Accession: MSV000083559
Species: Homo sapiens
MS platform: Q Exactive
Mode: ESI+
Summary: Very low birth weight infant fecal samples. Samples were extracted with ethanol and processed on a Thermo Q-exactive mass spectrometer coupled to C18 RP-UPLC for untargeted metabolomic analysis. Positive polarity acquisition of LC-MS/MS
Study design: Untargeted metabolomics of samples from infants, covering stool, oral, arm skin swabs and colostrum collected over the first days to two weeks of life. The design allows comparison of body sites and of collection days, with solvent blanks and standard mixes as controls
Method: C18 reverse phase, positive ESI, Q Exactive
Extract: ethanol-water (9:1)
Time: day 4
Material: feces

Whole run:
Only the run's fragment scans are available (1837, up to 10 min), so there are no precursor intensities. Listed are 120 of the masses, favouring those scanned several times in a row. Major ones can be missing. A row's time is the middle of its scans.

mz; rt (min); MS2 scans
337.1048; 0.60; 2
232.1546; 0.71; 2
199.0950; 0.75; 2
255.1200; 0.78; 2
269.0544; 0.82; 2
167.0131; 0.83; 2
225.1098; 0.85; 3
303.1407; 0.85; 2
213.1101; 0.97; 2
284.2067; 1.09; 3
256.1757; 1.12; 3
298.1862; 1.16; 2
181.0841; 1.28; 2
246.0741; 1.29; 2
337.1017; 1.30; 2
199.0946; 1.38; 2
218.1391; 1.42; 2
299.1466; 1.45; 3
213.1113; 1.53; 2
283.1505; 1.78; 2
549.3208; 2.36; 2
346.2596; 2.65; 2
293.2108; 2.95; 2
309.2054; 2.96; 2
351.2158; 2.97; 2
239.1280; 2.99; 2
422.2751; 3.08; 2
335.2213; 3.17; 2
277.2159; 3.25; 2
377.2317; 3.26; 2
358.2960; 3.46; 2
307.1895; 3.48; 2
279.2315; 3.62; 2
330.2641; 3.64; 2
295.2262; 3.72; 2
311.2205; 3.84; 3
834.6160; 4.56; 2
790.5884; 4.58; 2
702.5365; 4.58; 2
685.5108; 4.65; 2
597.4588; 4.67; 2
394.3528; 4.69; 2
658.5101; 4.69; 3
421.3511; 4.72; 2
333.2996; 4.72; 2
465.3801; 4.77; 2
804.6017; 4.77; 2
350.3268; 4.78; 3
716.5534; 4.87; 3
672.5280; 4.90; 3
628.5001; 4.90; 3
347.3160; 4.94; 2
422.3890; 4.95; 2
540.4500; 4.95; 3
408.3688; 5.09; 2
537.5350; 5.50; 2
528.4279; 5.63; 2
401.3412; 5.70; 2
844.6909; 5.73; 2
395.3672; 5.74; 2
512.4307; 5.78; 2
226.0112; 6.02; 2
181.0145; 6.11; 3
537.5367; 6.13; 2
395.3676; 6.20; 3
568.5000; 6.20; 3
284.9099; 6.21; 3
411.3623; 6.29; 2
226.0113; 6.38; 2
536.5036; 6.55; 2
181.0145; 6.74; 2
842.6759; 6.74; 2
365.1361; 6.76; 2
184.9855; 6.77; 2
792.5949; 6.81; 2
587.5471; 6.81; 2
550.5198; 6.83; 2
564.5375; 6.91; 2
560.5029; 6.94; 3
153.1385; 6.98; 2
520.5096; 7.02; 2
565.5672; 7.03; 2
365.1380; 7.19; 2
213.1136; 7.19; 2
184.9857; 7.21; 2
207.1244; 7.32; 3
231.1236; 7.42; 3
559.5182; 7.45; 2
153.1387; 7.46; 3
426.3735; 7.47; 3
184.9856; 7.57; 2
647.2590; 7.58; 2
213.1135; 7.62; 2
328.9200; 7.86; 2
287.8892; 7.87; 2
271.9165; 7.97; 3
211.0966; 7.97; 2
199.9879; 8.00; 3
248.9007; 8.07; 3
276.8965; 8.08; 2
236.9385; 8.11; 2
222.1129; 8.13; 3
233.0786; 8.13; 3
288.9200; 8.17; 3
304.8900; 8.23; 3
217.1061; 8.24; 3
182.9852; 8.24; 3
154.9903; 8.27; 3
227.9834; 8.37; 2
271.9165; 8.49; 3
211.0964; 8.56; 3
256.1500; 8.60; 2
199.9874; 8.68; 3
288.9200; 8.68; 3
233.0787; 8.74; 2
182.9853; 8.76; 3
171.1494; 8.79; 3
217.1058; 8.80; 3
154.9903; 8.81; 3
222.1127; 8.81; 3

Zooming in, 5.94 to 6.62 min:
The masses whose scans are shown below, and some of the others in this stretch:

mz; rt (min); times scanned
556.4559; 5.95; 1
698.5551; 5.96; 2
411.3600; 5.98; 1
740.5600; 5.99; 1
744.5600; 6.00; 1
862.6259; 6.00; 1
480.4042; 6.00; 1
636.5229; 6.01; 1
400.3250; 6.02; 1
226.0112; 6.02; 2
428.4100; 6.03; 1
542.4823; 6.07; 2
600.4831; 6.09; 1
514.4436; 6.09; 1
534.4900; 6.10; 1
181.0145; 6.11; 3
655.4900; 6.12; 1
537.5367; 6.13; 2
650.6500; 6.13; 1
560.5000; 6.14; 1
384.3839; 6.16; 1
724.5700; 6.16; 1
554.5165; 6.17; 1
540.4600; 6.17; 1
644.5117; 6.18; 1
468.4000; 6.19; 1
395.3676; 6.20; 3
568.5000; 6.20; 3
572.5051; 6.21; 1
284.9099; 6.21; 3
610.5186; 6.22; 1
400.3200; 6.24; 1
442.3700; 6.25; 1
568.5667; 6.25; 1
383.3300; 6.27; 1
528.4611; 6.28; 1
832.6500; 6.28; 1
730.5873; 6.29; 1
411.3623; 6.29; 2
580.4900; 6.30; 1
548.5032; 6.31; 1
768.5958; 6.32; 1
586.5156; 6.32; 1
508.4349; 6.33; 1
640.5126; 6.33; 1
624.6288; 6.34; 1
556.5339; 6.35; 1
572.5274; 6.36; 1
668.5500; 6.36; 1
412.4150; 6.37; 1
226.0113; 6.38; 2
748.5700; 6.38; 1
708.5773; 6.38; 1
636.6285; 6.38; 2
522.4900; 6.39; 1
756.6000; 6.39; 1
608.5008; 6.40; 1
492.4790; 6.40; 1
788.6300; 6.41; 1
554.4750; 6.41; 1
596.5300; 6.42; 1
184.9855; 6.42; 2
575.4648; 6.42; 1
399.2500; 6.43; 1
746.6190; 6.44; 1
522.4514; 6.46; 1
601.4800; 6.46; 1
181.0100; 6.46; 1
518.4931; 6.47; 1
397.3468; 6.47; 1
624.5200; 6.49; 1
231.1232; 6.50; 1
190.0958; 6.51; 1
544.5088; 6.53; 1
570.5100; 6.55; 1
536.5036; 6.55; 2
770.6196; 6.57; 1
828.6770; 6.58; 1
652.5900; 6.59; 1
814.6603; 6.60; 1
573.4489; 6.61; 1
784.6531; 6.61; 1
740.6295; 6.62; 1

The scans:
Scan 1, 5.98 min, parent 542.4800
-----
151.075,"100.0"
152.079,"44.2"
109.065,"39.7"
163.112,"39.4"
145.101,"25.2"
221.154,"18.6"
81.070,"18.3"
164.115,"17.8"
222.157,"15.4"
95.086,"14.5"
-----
Fragments with one fitting formula: 145.101 C11H13+, 95.086 C7H11+, 81.070 C6H9+.

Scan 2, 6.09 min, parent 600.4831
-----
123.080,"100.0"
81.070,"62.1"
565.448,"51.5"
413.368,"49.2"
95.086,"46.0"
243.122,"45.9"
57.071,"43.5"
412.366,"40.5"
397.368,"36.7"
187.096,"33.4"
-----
Ion C34H66NO7+, likely [M+NH4]+ of C34H62O7; structure open. (p = 0.91).
Assigned peaks:
- 57.071 C4H9+
- 81.070 C6H9+
- 95.086 C7H11+
- 123.080 C8H11O+
- 187.096 C9H15O4+
- 243.122 C12H19O5+
- 397.368 C25H49O3+
- 565.448 C34H61O6+

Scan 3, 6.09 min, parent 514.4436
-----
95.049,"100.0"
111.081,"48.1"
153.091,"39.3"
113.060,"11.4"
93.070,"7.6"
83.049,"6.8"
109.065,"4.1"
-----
Ranked ion formulas (unconfirmed): C30H60NO5+, score 0.42. Fragments with one fitting formula: 93.070 C7H9+, 83.049 C5H7O+.

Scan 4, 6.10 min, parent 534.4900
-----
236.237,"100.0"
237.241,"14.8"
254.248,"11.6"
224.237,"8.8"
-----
A weak lead: Cer 34:3;O2, C34H63NO3, [M+H]+. (p = 0.68).
Assigned peaks:
- 224.237 C15H30N+
- 236.237 C16H30N+
- 254.248 C16H32NO+

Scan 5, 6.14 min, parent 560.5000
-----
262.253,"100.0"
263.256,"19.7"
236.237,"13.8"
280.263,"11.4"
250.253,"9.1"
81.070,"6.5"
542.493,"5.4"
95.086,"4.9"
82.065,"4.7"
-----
Ion C36H66NO3+, likely [M+H]+ of C36H65NO3; structure open. (p = 0.94). Likely class: Sphingolipids.
Assigned peaks:
- 81.070 C6H9+
- 82.065 C5H8N+
- 95.086 C7H11+
- 236.237 C16H30N+
- 250.253 C17H32N+
- 262.253 C18H32N+
- 280.263 C18H34NO+
- 542.493 C36H64NO2+

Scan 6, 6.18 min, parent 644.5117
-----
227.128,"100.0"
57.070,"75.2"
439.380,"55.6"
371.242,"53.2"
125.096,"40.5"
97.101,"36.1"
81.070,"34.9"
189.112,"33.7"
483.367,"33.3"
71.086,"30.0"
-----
The ion is C36H70NO8+. (p = 1.00).
Assigned peaks:
- 57.070 C4H9+
- 71.086 C5H11+
- 81.070 C6H9+
- 97.101 C7H13+
- 125.096 C8H13O+
- 189.112 C9H17O4+
- 227.128 C12H19O4+
- 371.242 C20H35O6+
- 439.380 C27H51O4+
- 483.367 C28H51O6+

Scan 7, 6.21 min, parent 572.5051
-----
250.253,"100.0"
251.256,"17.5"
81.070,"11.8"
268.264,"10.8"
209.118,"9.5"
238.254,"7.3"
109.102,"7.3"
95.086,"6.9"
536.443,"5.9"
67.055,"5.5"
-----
Best formula C37H65NO3 as [M+H]+; not identified further.
Assigned peaks:
- 67.055 C5H7+
- 81.070 C6H9+
- 95.086 C7H11+
- 109.102 C8H13+
- 209.118 C12H17O3+
- 238.254 C16H32N+
- 250.253 C17H32N+
- 268.264 C17H34NO+

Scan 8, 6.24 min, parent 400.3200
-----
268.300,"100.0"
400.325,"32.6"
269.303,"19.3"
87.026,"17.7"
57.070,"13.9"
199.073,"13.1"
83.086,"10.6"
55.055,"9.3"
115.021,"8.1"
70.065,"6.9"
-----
Ranked ion formulas (unconfirmed): C26H42NO2+, score 0.22. Fragments with one fitting formula: 83.086 C6H11+, 70.065 C4H8N+, 57.070 C4H9+, 55.055 C4H7+.

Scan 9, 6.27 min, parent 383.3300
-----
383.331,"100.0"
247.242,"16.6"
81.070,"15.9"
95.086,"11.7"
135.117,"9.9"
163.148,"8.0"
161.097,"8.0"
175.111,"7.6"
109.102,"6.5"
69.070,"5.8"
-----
Formula C27H42O, ion [M+H]+. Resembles Cholest-4,6-Dien-3-One (CC(C)CCCC(C)C1CCC2C3C=CC4=CC(=O)CCC4(C)C3CCC12C) but not peak for peak; possibly an isomer. Alternative with the same formula: CC(C)CCCC(C)C1CCC2C3=CC=C4CC(=O)CCC4(C)C3CCC21C.
Assigned peaks:
- 81.070 C6H9+
- 95.086 C7H11+
- 109.102 C8H13+
- 135.117 C10H15+
- 161.097 C11H13O+
- 163.148 C12H19+
- 175.111 C12H15O+
- 247.242 C18H31+
- 383.331 C27H43O+ precursor

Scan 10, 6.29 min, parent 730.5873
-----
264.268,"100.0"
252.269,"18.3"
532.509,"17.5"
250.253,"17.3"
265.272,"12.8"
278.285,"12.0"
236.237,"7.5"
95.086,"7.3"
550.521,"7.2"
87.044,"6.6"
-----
Ranked ion formulas (unconfirmed): C41H80NO9+, score 0.20. Fragments with one fitting formula: 95.086 C7H11+, 87.044 C4H7O2+.

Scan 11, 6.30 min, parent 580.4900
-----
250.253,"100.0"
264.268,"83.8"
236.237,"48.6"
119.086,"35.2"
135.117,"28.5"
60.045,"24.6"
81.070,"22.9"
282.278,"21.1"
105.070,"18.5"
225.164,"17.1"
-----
Ranked ion formulas (unconfirmed): C35H66NO5+, score 0.20. Fragments with one fitting formula: 135.117 C10H15+, 119.086 C9H11+, 105.070 C8H9+, 81.070 C6H9+, 60.045 C2H6NO+.

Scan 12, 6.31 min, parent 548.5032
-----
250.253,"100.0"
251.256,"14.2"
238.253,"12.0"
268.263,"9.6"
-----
A weak lead: Cer 35:3;O2, C35H65NO3, [M+H]+. (p = 0.53).
Assigned peaks:
- 238.253 C16H32N+
- 250.253 C17H32N+
- 268.263 C17H34NO+

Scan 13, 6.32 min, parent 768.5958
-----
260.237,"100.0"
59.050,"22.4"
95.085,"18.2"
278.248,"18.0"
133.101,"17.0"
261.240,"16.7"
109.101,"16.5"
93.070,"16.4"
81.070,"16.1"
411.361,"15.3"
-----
A weak lead: HexCer 38:3;O3, C44H81NO9, [M+H]+. A better scan would help confirm this. (p = 0.72).
Assigned peaks:
- 59.050 C3H7O+
- 81.070 C6H9+
- 93.070 C7H9+
- 95.085 C7H11+
- 109.101 C8H13+
- 133.101 C10H13+
- 260.237 C18H30N+
- 278.248 C18H32NO+
- 411.361 C29H47O+

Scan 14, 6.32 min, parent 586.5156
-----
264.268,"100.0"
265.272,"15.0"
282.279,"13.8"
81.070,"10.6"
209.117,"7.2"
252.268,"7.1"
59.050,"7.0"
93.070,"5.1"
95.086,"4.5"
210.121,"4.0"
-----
A weak lead: Cer 38:5;O2, C38H67NO3, [M+H]+. (p = 0.54).
Assigned peaks:
- 59.050 C3H7O+
- 81.070 C6H9+
- 93.070 C7H9+
- 95.086 C7H11+
- 209.117 C12H17O3+
- 252.268 C17H34N+
- 264.268 C18H34N+
- 282.279 C18H36NO+

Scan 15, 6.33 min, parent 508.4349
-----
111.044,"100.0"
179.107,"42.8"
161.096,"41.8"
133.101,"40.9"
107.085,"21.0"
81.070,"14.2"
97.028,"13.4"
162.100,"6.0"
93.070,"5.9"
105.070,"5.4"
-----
Ion C31H58NO4+, likely [M+NH4]+ of C31H54O4; structure open. (p = 0.84).
Assigned peaks:
- 81.070 C6H9+
- 93.070 C7H9+
- 97.028 C5H5O2+
- 105.070 C8H9+
- 107.085 C8H11+
- 111.044 C6H7O2+
- 133.101 C10H13+
- 161.096 C11H13O+
- 179.107 C11H15O2+

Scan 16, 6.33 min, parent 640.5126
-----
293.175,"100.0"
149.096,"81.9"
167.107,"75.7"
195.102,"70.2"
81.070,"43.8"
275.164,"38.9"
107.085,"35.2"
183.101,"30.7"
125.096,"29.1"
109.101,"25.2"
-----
Tentative composition C35H71NNaO7+. This ion alone may not settle the call. (p = 0.79).
Assigned peaks:
- 81.070 C6H9+
- 107.085 C8H11+
- 109.101 C8H13+
- 125.096 C8H13O+
- 149.096 C10H13O+
- 167.107 C10H15O2+
- 183.101 C10H15O3+
- 195.102 C11H15O3+
- 293.175 C17H25O4+

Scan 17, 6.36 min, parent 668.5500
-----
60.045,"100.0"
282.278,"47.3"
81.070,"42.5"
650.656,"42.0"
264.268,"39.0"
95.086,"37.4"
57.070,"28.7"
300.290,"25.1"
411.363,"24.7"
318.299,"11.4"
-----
Tentative composition C39H74NO7+. A better scan would help confirm this. (p = 0.66).
Assigned peaks:
- 57.070 C4H9+
- 81.070 C6H9+
- 95.086 C7H11+
- 264.268 C18H34N+
- 282.278 C18H36NO+
- 300.290 C18H38NO2+
- 318.299 C18H40NO3+

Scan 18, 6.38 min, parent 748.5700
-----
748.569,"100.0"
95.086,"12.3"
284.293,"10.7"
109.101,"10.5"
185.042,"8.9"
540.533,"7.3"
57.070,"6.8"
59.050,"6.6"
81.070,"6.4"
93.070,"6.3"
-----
A weak lead: HexCer 36:2;O2, C42H79NO8, [M+Na]+. This ion alone may not settle the call. (p = 0.70).
Assigned peaks:
- 57.070 C4H9+
- 59.050 C3H7O+
- 81.070 C6H9+
- 93.070 C7H9+
- 95.086 C7H11+
- 109.101 C8H13+
- 185.042 C6H10NaO5+
- 284.293 C18H38NO+
- 540.533 C34H70NO3+
- 748.569 C42H79NNaO8+ precursor

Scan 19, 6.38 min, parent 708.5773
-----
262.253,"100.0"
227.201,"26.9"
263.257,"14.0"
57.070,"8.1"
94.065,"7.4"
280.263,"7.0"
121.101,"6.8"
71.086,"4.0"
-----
Ion C42H78NO7+, likely [M+H-H2O]+ of C42H79NO8; structure open. (p = 0.92). Likely class: Sphingolipids.
Assigned peaks:
- 57.070 C4H9+
- 71.086 C5H11+
- 94.065 C6H8N+
- 121.101 C9H13+
- 227.201 C14H27O2+
- 262.253 C18H32N+
- 280.263 C18H34NO+

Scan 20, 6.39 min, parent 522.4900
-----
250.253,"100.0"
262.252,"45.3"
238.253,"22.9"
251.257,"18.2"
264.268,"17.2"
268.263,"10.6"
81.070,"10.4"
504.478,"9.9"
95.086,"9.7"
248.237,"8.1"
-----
Ion C33H64NO3+, likely [M+H]+ of C33H63NO3; structure open. (p = 0.95).
Assigned peaks:
- 81.070 C6H9+
- 95.086 C7H11+
- 238.253 C16H32N+
- 248.237 C17H30N+
- 250.253 C17H32N+
- 262.252 C18H32N+
- 264.268 C18H34N+
- 268.263 C17H34NO+
- 504.478 C33H62NO2+

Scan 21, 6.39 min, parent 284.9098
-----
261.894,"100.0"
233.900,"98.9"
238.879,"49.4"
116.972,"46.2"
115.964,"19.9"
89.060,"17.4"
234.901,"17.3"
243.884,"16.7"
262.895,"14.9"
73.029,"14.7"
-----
Reads as inorganic or metal-containing ion. (p = 0.80)

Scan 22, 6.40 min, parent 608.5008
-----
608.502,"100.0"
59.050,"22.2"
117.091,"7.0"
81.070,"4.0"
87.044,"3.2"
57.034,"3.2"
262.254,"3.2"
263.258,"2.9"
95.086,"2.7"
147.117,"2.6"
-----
Appears at about the same time as scan 14, and together they fit one molecule, C38H67NO3, as [M+H]+ there and [M+Na]+ here. Probably Cer 38:5;O2, C38H67NO3, as [M+Na]+. This ion alone may not settle the call. (p = 0.88).
Assigned peaks:
- 57.034 C3H5O+
- 59.050 C3H7O+
- 81.070 C6H9+
- 87.044 C4H7O2+
- 95.086 C7H11+
- 117.091 C6H13O2+
- 147.117 C11H15+
- 262.254 C18H32N+
- 608.502 C38H67NNaO3+ precursor

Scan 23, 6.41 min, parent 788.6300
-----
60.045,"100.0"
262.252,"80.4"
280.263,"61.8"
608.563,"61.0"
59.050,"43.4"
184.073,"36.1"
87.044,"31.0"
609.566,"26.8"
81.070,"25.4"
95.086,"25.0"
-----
Fragments with one fitting formula: 95.086 C7H11+, 87.044 C4H7O2+, 81.070 C6H9+, 60.045 C2H6NO+, 59.050 C3H7O+.

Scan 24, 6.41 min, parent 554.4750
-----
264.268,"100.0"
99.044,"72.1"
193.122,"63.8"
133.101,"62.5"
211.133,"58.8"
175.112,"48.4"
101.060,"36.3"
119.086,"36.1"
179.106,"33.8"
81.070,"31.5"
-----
Ranked ion formulas (unconfirmed): C33H64NO5+, score 0.41. Fragments with one fitting formula: 133.101 C10H13+, 119.086 C9H11+, 81.070 C6H9+.

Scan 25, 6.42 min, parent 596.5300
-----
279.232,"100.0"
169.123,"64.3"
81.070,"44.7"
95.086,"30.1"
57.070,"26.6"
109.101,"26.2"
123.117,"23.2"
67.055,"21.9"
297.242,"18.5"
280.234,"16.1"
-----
Ion C36H70NO5+, likely [M+NH4]+ of C36H66O5; structure open. (p = 0.74).
Assigned peaks:
- 57.070 C4H9+
- 67.055 C5H7+
- 81.070 C6H9+
- 95.086 C7H11+
- 109.101 C8H13+
- 123.117 C9H15+
- 169.123 C10H17O2+
- 279.232 C18H31O2+
- 297.242 C18H33O3+

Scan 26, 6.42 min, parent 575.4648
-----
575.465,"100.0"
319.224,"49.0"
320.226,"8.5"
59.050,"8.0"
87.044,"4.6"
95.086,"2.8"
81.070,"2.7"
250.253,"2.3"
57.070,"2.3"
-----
Ion C34H64NaO5+, likely [M+Na]+ of C34H64O5; structure open. This ion alone may not settle the call. (p = 0.77).
Assigned peaks:
- 57.070 C4H9+
- 59.050 C3H7O+
- 81.070 C6H9+
- 87.044 C4H7O2+
- 95.086 C7H11+
- 319.224 C18H32NaO3+
- 575.465 C34H64NaO5+ precursor

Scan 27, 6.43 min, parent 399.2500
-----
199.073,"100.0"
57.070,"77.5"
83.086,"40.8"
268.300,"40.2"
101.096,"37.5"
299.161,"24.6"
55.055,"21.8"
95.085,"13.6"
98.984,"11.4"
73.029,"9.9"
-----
Likely Tri(butoxyethyl)phosphate, CCCCOCCOP(=O)(OCCOCCCC)OCCOCCCC (C18H39O7P, [M+H]+). (p = 0.81).
Structure candidates for C18H39O7P [M+H]+, most likely first:
- Tri(butoxyethyl)phosphate, CCCCOCCOP(=O)(OCCOCCCC)OCCOCCCC 81%
- other 19%
Assigned peaks:
- 55.055 C4H7+
- 57.070 C4H9+ from *CCCC
- 73.029 C3H5O2+
- 83.086 C6H11+
- 95.085 C7H11+
- 98.984 H4O4P+
- 101.096 C6H13O+ from *CCOCCCC
- 199.073 C6H16O5P+
- 299.161 C12H28O6P+ from *OP(=O)(OCCOCCCC)OCCOCCCC

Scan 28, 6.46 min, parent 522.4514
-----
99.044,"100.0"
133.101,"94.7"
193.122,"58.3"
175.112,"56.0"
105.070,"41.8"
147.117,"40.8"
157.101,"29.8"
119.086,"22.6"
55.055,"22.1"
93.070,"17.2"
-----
Ranked ion formulas (unconfirmed): C32H60NO4+, score 0.72. If C32H60NO4+: assigned ions: 193.122 C12H17O2+, 175.112 C12H15O+, 157.101 C12H13+, 147.117 C11H15+, 133.101 C10H13+, 119.086 C9H11+, 105.070 C8H9+, 99.044 C5H7O2+, 93.070 C7H9+, 55.055 C4H7+.

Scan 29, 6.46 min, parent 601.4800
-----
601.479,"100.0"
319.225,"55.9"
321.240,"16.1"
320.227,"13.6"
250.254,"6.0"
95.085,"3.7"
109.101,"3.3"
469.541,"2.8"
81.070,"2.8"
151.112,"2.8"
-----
Ion C36H66NaO5+, likely [M+Na]+ of C36H66O5; structure open. This ion alone may not settle the call. (p = 0.75).
Assigned peaks:
- 81.070 C6H9+
- 95.085 C7H11+
- 109.101 C8H13+
- 151.112 C10H15O+
- 319.225 C18H32NaO3+
- 321.240 C18H34NaO3+
- 601.479 C36H66NaO5+ precursor

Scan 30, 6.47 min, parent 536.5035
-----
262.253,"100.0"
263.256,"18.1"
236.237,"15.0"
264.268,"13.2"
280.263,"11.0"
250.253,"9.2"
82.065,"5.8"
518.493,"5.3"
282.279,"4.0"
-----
A weak lead: Cer 34:2;O2, C34H65NO3, [M+H]+. (p = 0.53).
Assigned peaks:
- 82.065 C5H8N+
- 236.237 C16H30N+
- 250.253 C17H32N+
- 262.253 C18H32N+
- 264.268 C18H34N+
- 280.263 C18H34NO+
- 282.279 C18H36NO+
- 518.493 C34H64NO2+

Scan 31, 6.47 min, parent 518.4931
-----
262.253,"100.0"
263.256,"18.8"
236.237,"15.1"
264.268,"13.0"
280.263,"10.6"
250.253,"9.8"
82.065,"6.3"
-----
The ion is C34H64NO2+. (p = 1.00). Likely class: Sphingolipids.
Assigned peaks:
- 82.065 C5H8N+
- 236.237 C16H30N+
- 250.253 C17H32N+
- 262.253 C18H32N+
- 264.268 C18H34N+
- 280.263 C18H34NO+

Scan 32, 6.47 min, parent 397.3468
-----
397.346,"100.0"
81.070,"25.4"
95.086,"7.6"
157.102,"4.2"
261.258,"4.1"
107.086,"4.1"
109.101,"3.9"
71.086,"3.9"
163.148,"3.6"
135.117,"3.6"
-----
Ion C28H45O+, likely [M+H]+ of C28H44O; structure open. (p = 0.76).
Structure candidates for C28H44O [M+H]+, most likely first:
- campesta-3,5-dien-7-one, CC(C)C(C)CCC(C)C1CCC2C3C(=O)C=C4C=CCCC4(C)C3CCC12C 10%
- other 90%
Assigned peaks:
- 71.086 C5H11+
- 81.070 C6H9+
- 95.086 C7H11+
- 107.086 C8H11+
- 109.101 C8H13+
- 135.117 C10H15+
- 157.102 C12H13+
- 163.148 C12H19+
- 261.258 C19H33+
- 397.346 C28H45O+ precursor

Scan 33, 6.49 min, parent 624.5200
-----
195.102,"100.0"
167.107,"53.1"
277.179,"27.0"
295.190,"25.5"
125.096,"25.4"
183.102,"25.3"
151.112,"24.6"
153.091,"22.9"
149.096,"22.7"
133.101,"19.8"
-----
Tentative composition C37H70NO6+. (p = 0.52).
Assigned peaks:
- 125.096 C8H13O+
- 133.101 C10H13+
- 149.096 C10H13O+
- 151.112 C10H15O+
- 153.091 C9H13O2+
- 167.107 C10H15O2+
- 183.102 C10H15O3+
- 195.102 C11H15O3+
- 277.179 C17H25O3+
- 295.190 C17H27O4+

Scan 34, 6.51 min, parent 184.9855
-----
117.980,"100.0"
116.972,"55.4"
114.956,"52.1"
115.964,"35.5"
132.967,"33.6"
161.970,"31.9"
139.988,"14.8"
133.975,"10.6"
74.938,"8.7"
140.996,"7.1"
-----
Reads as inorganic or metal-containing ion. (p = 0.80)

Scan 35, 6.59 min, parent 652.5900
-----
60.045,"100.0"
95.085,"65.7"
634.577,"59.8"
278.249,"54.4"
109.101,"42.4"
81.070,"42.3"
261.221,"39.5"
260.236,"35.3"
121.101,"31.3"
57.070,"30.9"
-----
Formula only (level 4): C40H77NO5, [M+H]+.
Assigned peaks:
- 57.070 C4H9+
- 60.045 C2H6NO+
- 81.070 C6H9+
- 95.085 C7H11+
- 109.101 C8H13+
- 121.101 C9H13+
- 260.236 C18H30N+
- 261.221 C18H29O+
- 278.249 C18H32NO+
- 634.577 C40H76NO4+

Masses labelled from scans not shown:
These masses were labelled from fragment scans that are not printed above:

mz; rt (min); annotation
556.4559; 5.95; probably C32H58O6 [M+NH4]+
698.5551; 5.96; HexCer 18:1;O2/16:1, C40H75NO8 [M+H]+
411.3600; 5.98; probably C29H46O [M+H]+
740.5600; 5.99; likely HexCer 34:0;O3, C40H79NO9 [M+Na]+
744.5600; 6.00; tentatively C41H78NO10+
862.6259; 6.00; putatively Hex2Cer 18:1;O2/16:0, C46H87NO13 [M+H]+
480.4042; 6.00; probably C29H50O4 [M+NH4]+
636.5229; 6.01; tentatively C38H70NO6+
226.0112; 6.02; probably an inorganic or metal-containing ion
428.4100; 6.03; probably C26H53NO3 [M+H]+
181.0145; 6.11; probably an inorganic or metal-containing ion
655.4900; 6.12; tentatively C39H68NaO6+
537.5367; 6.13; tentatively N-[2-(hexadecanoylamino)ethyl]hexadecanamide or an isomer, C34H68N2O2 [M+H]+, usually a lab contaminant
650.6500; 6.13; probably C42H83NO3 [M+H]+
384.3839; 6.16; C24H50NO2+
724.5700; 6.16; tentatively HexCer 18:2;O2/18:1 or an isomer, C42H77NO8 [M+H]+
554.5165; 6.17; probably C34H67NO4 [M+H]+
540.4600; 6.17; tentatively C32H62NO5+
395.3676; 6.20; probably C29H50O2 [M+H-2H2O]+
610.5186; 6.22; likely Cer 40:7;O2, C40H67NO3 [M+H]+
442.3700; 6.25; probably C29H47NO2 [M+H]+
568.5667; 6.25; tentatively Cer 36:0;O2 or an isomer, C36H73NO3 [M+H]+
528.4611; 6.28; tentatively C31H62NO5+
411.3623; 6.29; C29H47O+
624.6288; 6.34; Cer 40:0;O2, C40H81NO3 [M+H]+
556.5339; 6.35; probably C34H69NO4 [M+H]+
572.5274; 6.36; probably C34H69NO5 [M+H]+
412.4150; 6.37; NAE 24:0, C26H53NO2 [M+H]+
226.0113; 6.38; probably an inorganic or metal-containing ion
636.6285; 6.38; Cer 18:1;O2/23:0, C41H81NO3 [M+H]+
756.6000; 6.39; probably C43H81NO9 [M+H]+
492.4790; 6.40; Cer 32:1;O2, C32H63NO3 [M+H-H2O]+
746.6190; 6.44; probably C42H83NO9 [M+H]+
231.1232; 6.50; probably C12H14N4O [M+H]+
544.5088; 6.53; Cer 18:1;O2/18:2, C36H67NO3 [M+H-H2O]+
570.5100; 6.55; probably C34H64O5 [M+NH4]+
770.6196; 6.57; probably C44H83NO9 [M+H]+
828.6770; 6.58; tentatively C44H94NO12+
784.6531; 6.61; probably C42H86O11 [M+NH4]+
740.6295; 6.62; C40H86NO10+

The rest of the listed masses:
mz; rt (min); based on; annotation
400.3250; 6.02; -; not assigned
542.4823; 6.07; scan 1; not assigned
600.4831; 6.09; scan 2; probably C34H62O7 [M+NH4]+
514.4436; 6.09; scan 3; not assigned
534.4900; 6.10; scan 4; tentatively Cer 34:3;O2, C34H63NO3 [M+H]+
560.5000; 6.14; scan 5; probably C36H65NO3 [M+H]+
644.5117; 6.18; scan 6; C36H70NO8+
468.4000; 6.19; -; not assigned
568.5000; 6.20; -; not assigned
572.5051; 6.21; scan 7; probably C37H65NO3 [M+H]+
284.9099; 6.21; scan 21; probably an inorganic or metal-containing ion
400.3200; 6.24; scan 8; not assigned
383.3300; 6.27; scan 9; tentatively Cholest-4,6-Dien-3-One or an isomer, C27H42O [M+H]+
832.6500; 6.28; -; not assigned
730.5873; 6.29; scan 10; not assigned
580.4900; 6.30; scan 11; not assigned
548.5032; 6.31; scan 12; tentatively Cer 35:3;O2, C35H65NO3 [M+H]+
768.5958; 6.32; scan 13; tentatively HexCer 38:3;O3, C44H81NO9 [M+H]+
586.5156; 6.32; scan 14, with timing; probably [M+H]+ of the molecule that gives 608.5008 (likely Cer 38:5;O2)
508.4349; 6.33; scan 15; probably C31H54O4 [M+NH4]+
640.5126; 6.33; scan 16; tentatively C35H71NNaO7+
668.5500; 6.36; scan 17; tentatively C39H74NO7+
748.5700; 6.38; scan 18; tentatively HexCer 36:2;O2, C42H79NO8 [M+Na]+
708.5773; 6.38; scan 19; probably C42H79NO8 [M+H-H2O]+
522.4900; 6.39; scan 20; probably C33H63NO3 [M+H]+
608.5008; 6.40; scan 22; likely Cer 38:5;O2, C38H67NO3 [M+Na]+
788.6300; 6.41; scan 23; not assigned
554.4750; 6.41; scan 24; not assigned
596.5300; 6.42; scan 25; probably C36H66O5 [M+NH4]+
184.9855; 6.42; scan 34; probably an inorganic or metal-containing ion
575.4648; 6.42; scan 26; probably C34H64O5 [M+Na]+
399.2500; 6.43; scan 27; likely Tri(butoxyethyl)phosphate, C18H39O7P [M+H]+, usually a lab contaminant
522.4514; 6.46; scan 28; not assigned
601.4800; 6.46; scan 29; probably C36H66O5 [M+Na]+
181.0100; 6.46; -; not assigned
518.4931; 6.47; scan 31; C34H64NO2+
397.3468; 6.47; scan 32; probably C28H44O [M+H]+
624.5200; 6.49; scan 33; tentatively C37H70NO6+
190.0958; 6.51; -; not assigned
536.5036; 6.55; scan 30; tentatively Cer 34:2;O2, C34H65NO3 [M+H]+
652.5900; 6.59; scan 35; probably C40H77NO5 [M+H]+
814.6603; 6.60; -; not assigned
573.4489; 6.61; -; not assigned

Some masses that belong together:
- At 6.40 min, 2 masses probably come from one molecule, likely Cer 38:5;O2 (C38H67NO3): 608.5008 [M+Na]+ and 586.5156 [M+H]+.